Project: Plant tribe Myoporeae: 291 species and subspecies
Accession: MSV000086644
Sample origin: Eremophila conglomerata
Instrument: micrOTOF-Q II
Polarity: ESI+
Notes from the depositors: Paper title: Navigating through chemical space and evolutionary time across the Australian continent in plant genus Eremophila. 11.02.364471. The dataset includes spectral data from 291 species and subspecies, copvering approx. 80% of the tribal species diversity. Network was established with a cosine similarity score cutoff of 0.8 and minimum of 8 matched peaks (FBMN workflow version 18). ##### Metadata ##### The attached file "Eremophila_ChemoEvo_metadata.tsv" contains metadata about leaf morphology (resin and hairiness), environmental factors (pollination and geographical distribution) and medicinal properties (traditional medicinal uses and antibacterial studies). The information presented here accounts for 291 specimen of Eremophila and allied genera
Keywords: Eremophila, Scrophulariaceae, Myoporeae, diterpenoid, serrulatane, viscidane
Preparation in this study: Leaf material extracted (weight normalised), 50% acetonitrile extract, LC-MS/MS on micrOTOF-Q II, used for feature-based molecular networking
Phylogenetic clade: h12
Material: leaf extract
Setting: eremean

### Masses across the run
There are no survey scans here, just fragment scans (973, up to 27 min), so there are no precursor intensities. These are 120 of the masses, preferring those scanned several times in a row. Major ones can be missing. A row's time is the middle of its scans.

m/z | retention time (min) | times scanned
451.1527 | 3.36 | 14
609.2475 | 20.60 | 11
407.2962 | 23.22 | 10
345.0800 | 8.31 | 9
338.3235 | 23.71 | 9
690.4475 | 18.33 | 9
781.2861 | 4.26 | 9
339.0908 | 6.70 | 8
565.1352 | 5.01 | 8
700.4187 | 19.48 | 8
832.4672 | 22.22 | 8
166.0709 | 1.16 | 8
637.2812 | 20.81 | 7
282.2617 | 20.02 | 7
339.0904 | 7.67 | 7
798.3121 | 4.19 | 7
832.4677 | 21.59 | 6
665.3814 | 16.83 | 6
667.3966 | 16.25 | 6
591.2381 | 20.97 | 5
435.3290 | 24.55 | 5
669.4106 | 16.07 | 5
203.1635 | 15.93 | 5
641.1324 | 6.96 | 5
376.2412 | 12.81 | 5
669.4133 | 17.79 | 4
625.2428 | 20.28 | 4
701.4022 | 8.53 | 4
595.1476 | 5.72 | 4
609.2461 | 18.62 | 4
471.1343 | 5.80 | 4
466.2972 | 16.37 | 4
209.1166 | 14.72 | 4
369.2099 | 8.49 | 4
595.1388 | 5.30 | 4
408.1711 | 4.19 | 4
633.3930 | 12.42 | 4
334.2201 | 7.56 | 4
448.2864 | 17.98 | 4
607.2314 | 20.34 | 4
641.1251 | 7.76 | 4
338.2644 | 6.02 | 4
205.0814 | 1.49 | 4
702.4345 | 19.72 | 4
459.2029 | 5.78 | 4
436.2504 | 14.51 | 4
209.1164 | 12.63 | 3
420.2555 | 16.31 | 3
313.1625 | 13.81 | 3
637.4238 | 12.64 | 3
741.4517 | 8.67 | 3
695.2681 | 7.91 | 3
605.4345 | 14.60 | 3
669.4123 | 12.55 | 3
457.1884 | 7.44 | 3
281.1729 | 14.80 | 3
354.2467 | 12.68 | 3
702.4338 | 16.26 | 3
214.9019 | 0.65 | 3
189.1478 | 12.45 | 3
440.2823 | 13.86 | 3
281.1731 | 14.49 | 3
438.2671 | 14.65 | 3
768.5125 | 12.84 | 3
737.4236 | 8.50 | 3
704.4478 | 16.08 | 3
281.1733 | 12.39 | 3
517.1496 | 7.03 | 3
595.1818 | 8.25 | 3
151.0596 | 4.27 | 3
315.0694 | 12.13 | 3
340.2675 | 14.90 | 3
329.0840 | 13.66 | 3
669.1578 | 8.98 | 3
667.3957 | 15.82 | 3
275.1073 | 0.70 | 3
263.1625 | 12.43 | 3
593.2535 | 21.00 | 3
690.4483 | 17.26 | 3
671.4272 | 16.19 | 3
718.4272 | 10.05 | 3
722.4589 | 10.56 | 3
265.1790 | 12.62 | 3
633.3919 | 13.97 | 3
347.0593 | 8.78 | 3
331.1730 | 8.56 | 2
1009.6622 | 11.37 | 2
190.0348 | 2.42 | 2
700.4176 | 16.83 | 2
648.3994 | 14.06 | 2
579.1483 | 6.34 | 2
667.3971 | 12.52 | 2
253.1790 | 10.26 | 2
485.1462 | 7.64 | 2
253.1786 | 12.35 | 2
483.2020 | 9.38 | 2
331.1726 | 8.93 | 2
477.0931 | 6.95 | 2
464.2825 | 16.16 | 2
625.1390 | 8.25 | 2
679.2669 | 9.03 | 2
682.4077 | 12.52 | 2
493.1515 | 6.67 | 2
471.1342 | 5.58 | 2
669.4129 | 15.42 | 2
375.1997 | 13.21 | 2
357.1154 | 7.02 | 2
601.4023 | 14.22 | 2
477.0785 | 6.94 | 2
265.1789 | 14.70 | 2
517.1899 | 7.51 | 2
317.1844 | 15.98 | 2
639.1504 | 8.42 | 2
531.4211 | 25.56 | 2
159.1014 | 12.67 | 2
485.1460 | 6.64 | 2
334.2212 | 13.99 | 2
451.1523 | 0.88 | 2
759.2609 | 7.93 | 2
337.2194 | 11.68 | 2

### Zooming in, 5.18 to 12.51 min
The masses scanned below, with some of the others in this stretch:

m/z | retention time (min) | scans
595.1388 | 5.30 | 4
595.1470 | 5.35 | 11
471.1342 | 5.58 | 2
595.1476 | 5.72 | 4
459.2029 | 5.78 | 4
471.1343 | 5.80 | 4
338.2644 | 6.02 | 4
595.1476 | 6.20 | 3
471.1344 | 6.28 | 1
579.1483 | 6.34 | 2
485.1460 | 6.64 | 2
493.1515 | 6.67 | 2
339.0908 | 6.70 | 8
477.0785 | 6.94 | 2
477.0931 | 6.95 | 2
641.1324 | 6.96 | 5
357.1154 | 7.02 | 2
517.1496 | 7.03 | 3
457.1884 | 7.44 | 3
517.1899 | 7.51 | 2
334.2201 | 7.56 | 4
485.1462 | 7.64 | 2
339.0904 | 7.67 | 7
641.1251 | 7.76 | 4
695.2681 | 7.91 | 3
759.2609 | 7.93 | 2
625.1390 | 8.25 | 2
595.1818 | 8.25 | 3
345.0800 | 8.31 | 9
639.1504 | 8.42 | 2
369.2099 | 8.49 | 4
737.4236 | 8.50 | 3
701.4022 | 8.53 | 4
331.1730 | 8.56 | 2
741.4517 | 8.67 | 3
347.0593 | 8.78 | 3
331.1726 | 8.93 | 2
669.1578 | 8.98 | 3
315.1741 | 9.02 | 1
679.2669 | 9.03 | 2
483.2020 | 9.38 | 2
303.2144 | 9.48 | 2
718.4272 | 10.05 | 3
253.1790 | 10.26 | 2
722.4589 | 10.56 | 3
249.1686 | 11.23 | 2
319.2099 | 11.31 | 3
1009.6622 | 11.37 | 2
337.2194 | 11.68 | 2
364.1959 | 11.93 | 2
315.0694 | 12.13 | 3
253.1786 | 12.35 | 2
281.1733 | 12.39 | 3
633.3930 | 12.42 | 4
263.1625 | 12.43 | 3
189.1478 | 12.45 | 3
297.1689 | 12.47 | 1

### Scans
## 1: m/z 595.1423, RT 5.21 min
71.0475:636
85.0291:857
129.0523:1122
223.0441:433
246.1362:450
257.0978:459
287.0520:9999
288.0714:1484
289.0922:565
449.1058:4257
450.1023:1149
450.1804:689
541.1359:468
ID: Composition C30H27O13+; not identified further. Confidence 0.99.
Ranked candidates for C30H26O13 [M+H]+:
  Tiliroside, O=C(C=Cc1ccc(O)cc1)OCC1OC(Oc2c(-c3ccc(O)cc3)oc3cc(O)cc(O)c3c2=O)C(O)C(O)C1O, p=0.10
  buddlenoid A, O=C(C=Cc1ccc(O)cc1)OCC1OC(Oc2cc(O)c3c(=O)c(O)c(-c4ccc(O)cc4)oc3c2)C(O)C(O)C1O, p=0.05
  O=C(C=Cc1ccc(O)cc1)OCC1OC(Oc2cc3c(O)cc(=O)cc-3oc2-c2ccc(O)c(O)c2)C(O)C(O)C1O, p=0.04
  7-O-(4-Hydroxycinnamoyl) astragalin, O=C(C=Cc1ccc(O)cc1)Oc1cc(O)c2c(=O)c(OC3OC(CO)C(O)C(O)C3O)c(-c3ccc(O)cc3)oc2c1, p=0.03
  something else, p=0.78
Peak assignments:
  71.0475 = C4H7O+
  85.0291 = C4H5O2+
  223.0441 = C7H11O8+
  257.0978 = C19H13O+
  289.0922 = C12H17O8+
  541.1359 = C27H25O12+

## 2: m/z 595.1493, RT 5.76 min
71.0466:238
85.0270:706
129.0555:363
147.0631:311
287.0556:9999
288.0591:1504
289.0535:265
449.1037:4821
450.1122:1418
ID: Ion C30H27O13+, likely [M+H]+ of C30H26O13; structure open. Confidence 0.73. Likely class: Flavonoids.
Ranked candidates for C30H26O13 [M+H]+:
  Tiliroside, O=C(C=Cc1ccc(O)cc1)OCC1OC(Oc2c(-c3ccc(O)cc3)oc3cc(O)cc(O)c3c2=O)C(O)C(O)C1O, p=0.10
  buddlenoid A, O=C(C=Cc1ccc(O)cc1)OCC1OC(Oc2cc(O)c3c(=O)c(O)c(-c4ccc(O)cc4)oc3c2)C(O)C(O)C1O, p=0.05
  O=C(C=Cc1ccc(O)cc1)OCC1OC(Oc2cc3c(O)cc(=O)cc-3oc2-c2ccc(O)c(O)c2)C(O)C(O)C1O, p=0.04
  7-O-(4-Hydroxycinnamoyl) astragalin, O=C(C=Cc1ccc(O)cc1)Oc1cc(O)c2c(=O)c(OC3OC(CO)C(O)C(O)C3O)c(-c3ccc(O)cc3)oc2c1, p=0.03
  something else, p=0.78
Peak assignments:
  85.0270 = C4H5O2+
  287.0556 = C15H11O6+

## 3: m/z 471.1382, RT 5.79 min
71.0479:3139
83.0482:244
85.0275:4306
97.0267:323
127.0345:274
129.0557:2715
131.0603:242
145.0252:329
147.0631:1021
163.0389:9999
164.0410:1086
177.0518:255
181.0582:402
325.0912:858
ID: Likely metal adduct ion. Confidence 0.58.

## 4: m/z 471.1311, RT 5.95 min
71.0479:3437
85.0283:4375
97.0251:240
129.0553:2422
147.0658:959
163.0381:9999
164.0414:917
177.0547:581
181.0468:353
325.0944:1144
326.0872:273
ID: Likely metal adduct ion. Confidence 0.58.

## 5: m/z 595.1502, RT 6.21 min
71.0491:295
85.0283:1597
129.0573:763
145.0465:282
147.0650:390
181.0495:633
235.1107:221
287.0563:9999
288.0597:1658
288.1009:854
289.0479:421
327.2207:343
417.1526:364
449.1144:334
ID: Composition C30H27O13+; not identified further. Confidence 0.99. Likely class: Flavonoids.
Ranked candidates for C30H26O13 [M+H]+:
  Tiliroside, O=C(C=Cc1ccc(O)cc1)OCC1OC(Oc2c(-c3ccc(O)cc3)oc3cc(O)cc(O)c3c2=O)C(O)C(O)C1O, p=0.10
  buddlenoid A, O=C(C=Cc1ccc(O)cc1)OCC1OC(Oc2cc(O)c3c(=O)c(O)c(-c4ccc(O)cc4)oc3c2)C(O)C(O)C1O, p=0.05
  O=C(C=Cc1ccc(O)cc1)OCC1OC(Oc2cc3c(O)cc(=O)cc-3oc2-c2ccc(O)c(O)c2)C(O)C(O)C1O, p=0.04
  7-O-(4-Hydroxycinnamoyl) astragalin, O=C(C=Cc1ccc(O)cc1)Oc1cc(O)c2c(=O)c(OC3OC(CO)C(O)C(O)C3O)c(-c3ccc(O)cc3)oc2c1, p=0.03
  something else, p=0.78
Peak assignments:
  85.0283 = C4H5O2+
  181.0495 = C9H9O4+
  287.0563 = C15H11O6+

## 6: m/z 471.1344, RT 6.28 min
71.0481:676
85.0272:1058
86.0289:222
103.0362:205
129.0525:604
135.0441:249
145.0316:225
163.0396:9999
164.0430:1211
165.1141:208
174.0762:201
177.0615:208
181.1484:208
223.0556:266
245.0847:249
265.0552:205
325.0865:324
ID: Likely metal adduct ion. Confidence 0.58.

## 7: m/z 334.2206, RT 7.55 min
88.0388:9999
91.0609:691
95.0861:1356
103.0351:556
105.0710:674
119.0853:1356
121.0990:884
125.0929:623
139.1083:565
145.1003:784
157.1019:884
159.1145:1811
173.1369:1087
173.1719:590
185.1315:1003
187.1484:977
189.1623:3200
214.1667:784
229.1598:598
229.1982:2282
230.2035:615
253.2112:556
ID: Tentative composition C16H32NO6+. The call may need more than this one scan. Confidence 0.66.
Peak assignments:
  95.0861 = C7H11+
  105.0710 = C8H9+
  119.0853 = C9H11+
  145.1003 = C11H13+
  157.1019 = C12H13+
  185.1315 = C14H17+
  187.1484 = C14H19+
  189.1623 = C14H21+

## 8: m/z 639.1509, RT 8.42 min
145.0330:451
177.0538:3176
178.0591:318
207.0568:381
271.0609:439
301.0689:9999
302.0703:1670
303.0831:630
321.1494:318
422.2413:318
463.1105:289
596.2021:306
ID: Ion C28H31O17+, likely [M+H]+ of C28H30O17; structure open. Confidence 0.75. Likely class: Flavonoids.
Ranked candidates for C28H30O17 [M+H]+:
  COc1cc(-c2cc(=O)c3c(O)cc(OC4OC(CO)C(O)C(O)C4OC4OC(C(=O)O)C(O)C(O)C4O)cc3o2)ccc1O, p=0.18
  something else, p=0.82
Peak assignments:
  177.0538 = C10H9O3+
  271.0609 = C15H11O5+
  301.0689 = C16H13O6+

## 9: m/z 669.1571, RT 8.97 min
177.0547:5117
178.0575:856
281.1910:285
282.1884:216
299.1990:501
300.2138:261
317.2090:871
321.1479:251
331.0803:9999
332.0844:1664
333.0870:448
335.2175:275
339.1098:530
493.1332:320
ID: Ion C29H33O18+, likely [M+H]+ of C29H32O18; structure open. Confidence 0.89. Likely class: Flavonoids. This scan alone may not settle the call.
Peak assignments:
  177.0547 = C10H9O3+
  299.1990 = C20H27O2+
  331.0803 = C17H15O7+
  339.1098 = C16H19O8+

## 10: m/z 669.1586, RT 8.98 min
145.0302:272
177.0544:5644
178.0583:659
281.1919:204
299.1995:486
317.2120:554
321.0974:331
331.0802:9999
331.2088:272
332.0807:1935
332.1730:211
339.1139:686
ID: Composition C29H33O18+; not identified further. Confidence 0.98. Likely class: Flavonoids.
Peak assignments:
  177.0544 = C10H9O3+
  299.1995 = C20H27O2+
  331.0802 = C17H15O7+
  339.1139 = C27H15+

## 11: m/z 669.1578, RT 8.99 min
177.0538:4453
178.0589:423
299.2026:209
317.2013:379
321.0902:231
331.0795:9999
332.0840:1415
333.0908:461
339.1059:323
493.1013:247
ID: Composition C29H33O18+; not identified further. Confidence 0.96. Likely class: Flavonoids. This scan alone may not settle the call.
Peak assignments:
  177.0538 = C10H9O3+
  331.0795 = C17H15O7+
  333.0908 = C24H13O2+

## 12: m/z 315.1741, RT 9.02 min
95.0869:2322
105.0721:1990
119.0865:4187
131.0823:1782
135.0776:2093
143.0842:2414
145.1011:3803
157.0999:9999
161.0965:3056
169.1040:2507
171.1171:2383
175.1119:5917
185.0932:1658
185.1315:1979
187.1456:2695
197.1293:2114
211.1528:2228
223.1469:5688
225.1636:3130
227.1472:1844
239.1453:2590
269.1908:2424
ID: Tentative composition C23H23O+. The call may need more than this one scan. Confidence 0.53.
Ranked candidates for C23H22O [M+H]+:
  1,3,5-triphenylpentan-1-one, O=C(CC(CCc1ccccc1)c1ccccc1)c1ccccc1, p=0.15
  something else, p=0.85
Peak assignments:
  95.0869 = C7H11+
  119.0865 = C9H11+
  143.0842 = C11H11+
  145.1011 = C11H13+
  157.0999 = C12H13+
  161.0965 = C11H13O+
  171.1171 = C13H15+
  175.1119 = C12H15O+
  185.1315 = C14H17+
  223.1469 = C17H19+
  239.1453 = C17H19O+

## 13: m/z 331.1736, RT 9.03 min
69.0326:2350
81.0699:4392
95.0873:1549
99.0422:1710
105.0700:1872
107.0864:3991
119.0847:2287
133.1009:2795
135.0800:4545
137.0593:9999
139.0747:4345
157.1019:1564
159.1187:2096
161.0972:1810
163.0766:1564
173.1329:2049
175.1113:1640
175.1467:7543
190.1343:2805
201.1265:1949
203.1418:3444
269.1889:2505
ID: Tentative composition C16H27O7+. The call may need more than this one scan. Confidence 0.62.
Peak assignments:
  69.0326 = C4H5O+
  81.0699 = C6H9+
  95.0873 = C7H11+
  99.0422 = C5H7O2+
  105.0700 = C8H9+
  107.0864 = C8H11+
  119.0847 = C9H11+
  133.1009 = C10H13+
  135.0800 = C9H11O+
  137.0593 = C8H9O2+
  139.0747 = C8H11O2+
  157.1019 = C12H13+
  161.0972 = C11H13O+
  163.0766 = C10H11O2+
  173.1329 = C13H17+
  175.1113 = C12H15O+
  175.1467 = C13H19+
  201.1265 = C14H17O+
  203.1418 = C14H19O+

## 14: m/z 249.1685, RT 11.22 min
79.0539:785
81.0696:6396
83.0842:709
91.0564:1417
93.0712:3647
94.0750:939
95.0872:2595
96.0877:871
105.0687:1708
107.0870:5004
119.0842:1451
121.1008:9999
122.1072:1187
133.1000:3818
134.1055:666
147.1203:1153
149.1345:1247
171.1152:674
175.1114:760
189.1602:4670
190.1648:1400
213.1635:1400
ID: Tentative composition C12H25O5+. The call may need more than this one scan. Confidence 0.62.
Peak assignments:
  79.0539 = C6H7+
  81.0696 = C6H9+
  83.0842 = C6H11+
  93.0712 = C7H9+
  95.0872 = C7H11+
  105.0687 = C8H9+
  107.0870 = C8H11+
  119.0842 = C9H11+
  121.1008 = C9H13+
  133.1000 = C10H13+

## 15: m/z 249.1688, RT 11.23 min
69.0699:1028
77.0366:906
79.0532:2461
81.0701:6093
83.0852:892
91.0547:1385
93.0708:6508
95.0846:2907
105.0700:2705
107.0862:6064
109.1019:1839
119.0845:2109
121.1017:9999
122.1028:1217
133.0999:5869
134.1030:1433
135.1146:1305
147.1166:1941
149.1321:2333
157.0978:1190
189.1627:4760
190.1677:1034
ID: Tentative composition C12H25O5+. The call may need more than this one scan. Confidence 0.59.
Peak assignments:
  69.0699 = C5H9+
  77.0366 = C6H5+
  79.0532 = C6H7+
  81.0701 = C6H9+
  83.0852 = C6H11+
  91.0547 = C7H7+
  93.0708 = C7H9+
  95.0846 = C7H11+
  105.0700 = C8H9+
  107.0862 = C8H11+
  109.1019 = C8H13+
  119.0845 = C9H11+
  121.1017 = C9H13+
  133.0999 = C10H13+
  147.1166 = C11H15+
  149.1321 = C11H17+

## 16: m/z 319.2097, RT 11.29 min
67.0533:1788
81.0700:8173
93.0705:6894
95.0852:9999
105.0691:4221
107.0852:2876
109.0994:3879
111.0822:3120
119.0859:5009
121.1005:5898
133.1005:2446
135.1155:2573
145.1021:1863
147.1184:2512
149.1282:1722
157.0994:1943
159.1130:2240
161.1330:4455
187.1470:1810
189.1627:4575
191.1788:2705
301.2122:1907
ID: Tentative composition C16H31O6+. The call may need more than this one scan. Confidence 0.52.
Peak assignments:
  67.0533 = C5H7+
  81.0700 = C6H9+
  93.0705 = C7H9+
  95.0852 = C7H11+
  105.0691 = C8H9+
  107.0852 = C8H11+
  109.0994 = C8H13+
  111.0822 = C7H11O+
  119.0859 = C9H11+
  121.1005 = C9H13+
  133.1005 = C10H13+
  135.1155 = C10H15+
  145.1021 = C11H13+
  147.1184 = C11H15+
  157.0994 = C12H13+
  161.1330 = C12H17+
  187.1470 = C14H19+
  189.1627 = C14H21+
  191.1788 = C14H23+

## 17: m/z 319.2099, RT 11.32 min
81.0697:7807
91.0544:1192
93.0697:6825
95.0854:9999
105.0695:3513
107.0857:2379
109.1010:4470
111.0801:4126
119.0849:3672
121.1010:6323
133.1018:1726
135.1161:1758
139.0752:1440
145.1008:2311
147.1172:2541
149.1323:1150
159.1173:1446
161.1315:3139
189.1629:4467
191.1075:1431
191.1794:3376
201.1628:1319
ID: Tentative composition C16H31O6+. The call may need more than this one scan. Confidence 0.51.
Peak assignments:
  81.0697 = C6H9+
  91.0544 = C7H7+
  93.0697 = C7H9+
  95.0854 = C7H11+
  105.0695 = C8H9+
  107.0857 = C8H11+
  109.1010 = C8H13+
  111.0801 = C7H11O+
  119.0849 = C9H11+
  121.1010 = C9H13+
  133.1018 = C10H13+
  135.1161 = C10H15+
  139.0752 = C8H11O2+
  145.1008 = C11H13+
  147.1172 = C11H15+
  149.1323 = C11H17+
  159.1173 = C12H15+
  161.1315 = C12H17+
  189.1629 = C14H21+
  191.1794 = C14H23+
  201.1628 = C15H21+

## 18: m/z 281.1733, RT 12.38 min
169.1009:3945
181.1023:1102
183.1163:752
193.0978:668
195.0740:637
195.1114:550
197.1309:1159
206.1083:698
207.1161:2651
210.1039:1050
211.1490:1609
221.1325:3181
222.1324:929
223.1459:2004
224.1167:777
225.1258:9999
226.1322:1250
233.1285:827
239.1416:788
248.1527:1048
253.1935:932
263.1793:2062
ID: Likely calcium adduct ion: CaC15H29O2+. Confidence 0.53.

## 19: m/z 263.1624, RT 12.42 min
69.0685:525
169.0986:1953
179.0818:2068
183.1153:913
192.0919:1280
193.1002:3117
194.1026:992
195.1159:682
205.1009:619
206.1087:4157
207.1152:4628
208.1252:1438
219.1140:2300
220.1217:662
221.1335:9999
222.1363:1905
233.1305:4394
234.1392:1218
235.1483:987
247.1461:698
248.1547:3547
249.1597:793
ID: Likely calcium adduct ion: CaC13H28ONa+. Confidence 0.58.

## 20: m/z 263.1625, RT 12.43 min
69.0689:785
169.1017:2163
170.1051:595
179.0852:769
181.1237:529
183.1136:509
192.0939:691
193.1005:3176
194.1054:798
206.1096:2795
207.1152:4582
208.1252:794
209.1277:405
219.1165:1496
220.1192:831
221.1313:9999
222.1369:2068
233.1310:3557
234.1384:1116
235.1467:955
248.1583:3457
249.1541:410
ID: Likely calcium adduct ion: CaC13H28ONa+. Confidence 0.58.

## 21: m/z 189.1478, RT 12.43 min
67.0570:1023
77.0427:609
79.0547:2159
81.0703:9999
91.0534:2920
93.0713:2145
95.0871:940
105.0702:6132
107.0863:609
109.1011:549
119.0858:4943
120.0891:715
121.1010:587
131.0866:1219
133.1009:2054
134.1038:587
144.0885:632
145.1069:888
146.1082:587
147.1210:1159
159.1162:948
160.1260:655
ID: Composition C10H21O3+; not identified further. Confidence 0.98.
Peak assignments:
  79.0547 = C6H7+
  81.0703 = C6H9+
  91.0534 = C7H7+
  93.0713 = C7H9+
  95.0871 = C7H11+
  105.0702 = C8H9+
  107.0863 = C8H11+
  109.1011 = C8H13+
  119.0858 = C9H11+
  121.1010 = C9H13+

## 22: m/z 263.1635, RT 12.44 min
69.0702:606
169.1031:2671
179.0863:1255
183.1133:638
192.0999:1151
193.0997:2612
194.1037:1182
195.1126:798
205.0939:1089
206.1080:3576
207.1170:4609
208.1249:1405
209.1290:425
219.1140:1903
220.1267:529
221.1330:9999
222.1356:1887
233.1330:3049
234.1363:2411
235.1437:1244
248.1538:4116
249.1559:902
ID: Likely calcium adduct ion: CaC13H28ONa+. Confidence 0.58.

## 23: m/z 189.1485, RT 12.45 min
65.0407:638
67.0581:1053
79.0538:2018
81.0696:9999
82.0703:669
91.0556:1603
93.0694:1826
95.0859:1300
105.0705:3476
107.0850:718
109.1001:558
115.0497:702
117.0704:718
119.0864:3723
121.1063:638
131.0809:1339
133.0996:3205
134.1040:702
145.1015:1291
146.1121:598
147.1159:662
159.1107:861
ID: Composition C10H21O3+; not identified further. Confidence 0.98.
Peak assignments:
  79.0538 = C6H7+
  81.0696 = C6H9+
  91.0556 = C7H7+
  93.0694 = C7H9+
  95.0859 = C7H11+
  105.0705 = C8H9+
  107.0850 = C8H11+
  109.1001 = C8H13+
  119.0864 = C9H11+

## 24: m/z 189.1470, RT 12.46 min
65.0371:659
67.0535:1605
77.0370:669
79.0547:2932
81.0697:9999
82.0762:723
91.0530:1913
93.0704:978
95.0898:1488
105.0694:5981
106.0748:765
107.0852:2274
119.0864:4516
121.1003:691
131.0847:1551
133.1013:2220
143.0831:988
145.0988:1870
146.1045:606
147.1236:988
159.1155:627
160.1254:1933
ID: Composition C10H21O3+; not identified further. Confidence 0.98.
Peak assignments:
  65.0371 = C5H5+
  67.0535 = C5H7+
  77.0370 = C6H5+
  79.0547 = C6H7+
  81.0697 = C6H9+
  91.0530 = C7H7+
  93.0704 = C7H9+
  105.0694 = C8H9+
  107.0852 = C8H11+
  119.0864 = C9H11+
  121.1003 = C9H13+

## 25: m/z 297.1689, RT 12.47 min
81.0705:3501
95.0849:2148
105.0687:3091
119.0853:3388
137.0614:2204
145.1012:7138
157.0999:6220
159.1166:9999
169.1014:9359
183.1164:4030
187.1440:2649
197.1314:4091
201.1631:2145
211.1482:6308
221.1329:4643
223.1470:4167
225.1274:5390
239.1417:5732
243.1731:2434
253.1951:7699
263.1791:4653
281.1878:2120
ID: Tentative composition C16H25O5+. Confidence 0.59.
Peak assignments:
  81.0705 = C6H9+
  95.0849 = C7H11+
  105.0687 = C8H9+
  119.0853 = C9H11+
  137.0614 = C8H9O2+
  145.1012 = C11H13+
  157.0999 = C12H13+
  159.1166 = C12H15+
  169.1014 = C13H13+
  183.1164 = C14H15+
  197.1314 = C15H17+
  201.1631 = C15H21+
  225.1274 = C16H17O+

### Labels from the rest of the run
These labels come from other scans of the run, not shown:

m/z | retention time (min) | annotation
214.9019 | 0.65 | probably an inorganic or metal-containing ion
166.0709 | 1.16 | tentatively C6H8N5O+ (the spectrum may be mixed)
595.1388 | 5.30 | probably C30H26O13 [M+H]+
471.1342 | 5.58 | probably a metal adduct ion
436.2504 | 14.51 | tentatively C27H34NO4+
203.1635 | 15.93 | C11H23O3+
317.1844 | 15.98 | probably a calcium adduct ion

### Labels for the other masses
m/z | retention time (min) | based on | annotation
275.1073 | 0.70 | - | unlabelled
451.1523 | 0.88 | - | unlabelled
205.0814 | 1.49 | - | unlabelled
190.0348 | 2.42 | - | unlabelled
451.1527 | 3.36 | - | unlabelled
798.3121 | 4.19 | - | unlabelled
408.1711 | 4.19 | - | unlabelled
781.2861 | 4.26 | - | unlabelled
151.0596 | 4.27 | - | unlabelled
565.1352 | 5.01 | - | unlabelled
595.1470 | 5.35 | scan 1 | C30H27O13+
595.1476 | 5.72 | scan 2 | probably C30H26O13 [M+H]+
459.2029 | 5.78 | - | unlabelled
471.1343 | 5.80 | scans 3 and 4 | probably a metal adduct ion
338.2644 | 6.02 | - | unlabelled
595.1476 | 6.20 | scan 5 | C30H27O13+
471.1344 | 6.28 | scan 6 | probably a metal adduct ion
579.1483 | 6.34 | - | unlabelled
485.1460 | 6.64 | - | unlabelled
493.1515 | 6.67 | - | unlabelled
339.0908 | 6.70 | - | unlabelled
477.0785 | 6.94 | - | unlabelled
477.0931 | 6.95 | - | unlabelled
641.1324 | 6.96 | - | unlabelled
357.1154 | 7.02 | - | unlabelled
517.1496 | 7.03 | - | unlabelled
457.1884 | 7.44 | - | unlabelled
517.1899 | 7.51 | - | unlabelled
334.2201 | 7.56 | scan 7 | tentatively C16H32NO6+
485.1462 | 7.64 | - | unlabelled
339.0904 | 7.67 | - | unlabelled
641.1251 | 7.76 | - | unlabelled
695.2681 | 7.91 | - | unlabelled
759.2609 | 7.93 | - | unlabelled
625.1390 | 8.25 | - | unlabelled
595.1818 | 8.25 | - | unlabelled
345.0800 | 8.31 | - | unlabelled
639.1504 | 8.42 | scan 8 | probably C28H30O17 [M+H]+
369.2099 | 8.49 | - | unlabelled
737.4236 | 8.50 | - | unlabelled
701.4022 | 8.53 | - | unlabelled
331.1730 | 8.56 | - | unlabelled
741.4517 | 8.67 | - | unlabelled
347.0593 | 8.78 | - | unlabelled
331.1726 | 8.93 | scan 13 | tentatively C16H27O7+
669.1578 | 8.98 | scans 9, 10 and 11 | probably C29H32O18 [M+H]+
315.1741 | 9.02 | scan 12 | tentatively C23H23O+
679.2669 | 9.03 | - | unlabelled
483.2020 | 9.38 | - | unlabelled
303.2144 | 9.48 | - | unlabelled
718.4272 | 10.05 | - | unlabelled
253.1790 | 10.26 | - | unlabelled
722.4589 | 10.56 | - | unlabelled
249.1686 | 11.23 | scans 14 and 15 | tentatively C12H25O5+
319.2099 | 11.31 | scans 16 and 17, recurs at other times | tentatively C16H31O6+ (perhaps background, or a peak's tail)
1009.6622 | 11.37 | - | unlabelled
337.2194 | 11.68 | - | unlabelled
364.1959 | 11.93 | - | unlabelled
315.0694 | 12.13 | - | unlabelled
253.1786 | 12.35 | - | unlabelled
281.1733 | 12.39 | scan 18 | probably a calcium adduct ion
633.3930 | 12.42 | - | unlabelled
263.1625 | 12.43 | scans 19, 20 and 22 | probably a calcium adduct ion
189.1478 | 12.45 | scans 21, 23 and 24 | C10H21O3+
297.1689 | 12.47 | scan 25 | tentatively C16H25O5+
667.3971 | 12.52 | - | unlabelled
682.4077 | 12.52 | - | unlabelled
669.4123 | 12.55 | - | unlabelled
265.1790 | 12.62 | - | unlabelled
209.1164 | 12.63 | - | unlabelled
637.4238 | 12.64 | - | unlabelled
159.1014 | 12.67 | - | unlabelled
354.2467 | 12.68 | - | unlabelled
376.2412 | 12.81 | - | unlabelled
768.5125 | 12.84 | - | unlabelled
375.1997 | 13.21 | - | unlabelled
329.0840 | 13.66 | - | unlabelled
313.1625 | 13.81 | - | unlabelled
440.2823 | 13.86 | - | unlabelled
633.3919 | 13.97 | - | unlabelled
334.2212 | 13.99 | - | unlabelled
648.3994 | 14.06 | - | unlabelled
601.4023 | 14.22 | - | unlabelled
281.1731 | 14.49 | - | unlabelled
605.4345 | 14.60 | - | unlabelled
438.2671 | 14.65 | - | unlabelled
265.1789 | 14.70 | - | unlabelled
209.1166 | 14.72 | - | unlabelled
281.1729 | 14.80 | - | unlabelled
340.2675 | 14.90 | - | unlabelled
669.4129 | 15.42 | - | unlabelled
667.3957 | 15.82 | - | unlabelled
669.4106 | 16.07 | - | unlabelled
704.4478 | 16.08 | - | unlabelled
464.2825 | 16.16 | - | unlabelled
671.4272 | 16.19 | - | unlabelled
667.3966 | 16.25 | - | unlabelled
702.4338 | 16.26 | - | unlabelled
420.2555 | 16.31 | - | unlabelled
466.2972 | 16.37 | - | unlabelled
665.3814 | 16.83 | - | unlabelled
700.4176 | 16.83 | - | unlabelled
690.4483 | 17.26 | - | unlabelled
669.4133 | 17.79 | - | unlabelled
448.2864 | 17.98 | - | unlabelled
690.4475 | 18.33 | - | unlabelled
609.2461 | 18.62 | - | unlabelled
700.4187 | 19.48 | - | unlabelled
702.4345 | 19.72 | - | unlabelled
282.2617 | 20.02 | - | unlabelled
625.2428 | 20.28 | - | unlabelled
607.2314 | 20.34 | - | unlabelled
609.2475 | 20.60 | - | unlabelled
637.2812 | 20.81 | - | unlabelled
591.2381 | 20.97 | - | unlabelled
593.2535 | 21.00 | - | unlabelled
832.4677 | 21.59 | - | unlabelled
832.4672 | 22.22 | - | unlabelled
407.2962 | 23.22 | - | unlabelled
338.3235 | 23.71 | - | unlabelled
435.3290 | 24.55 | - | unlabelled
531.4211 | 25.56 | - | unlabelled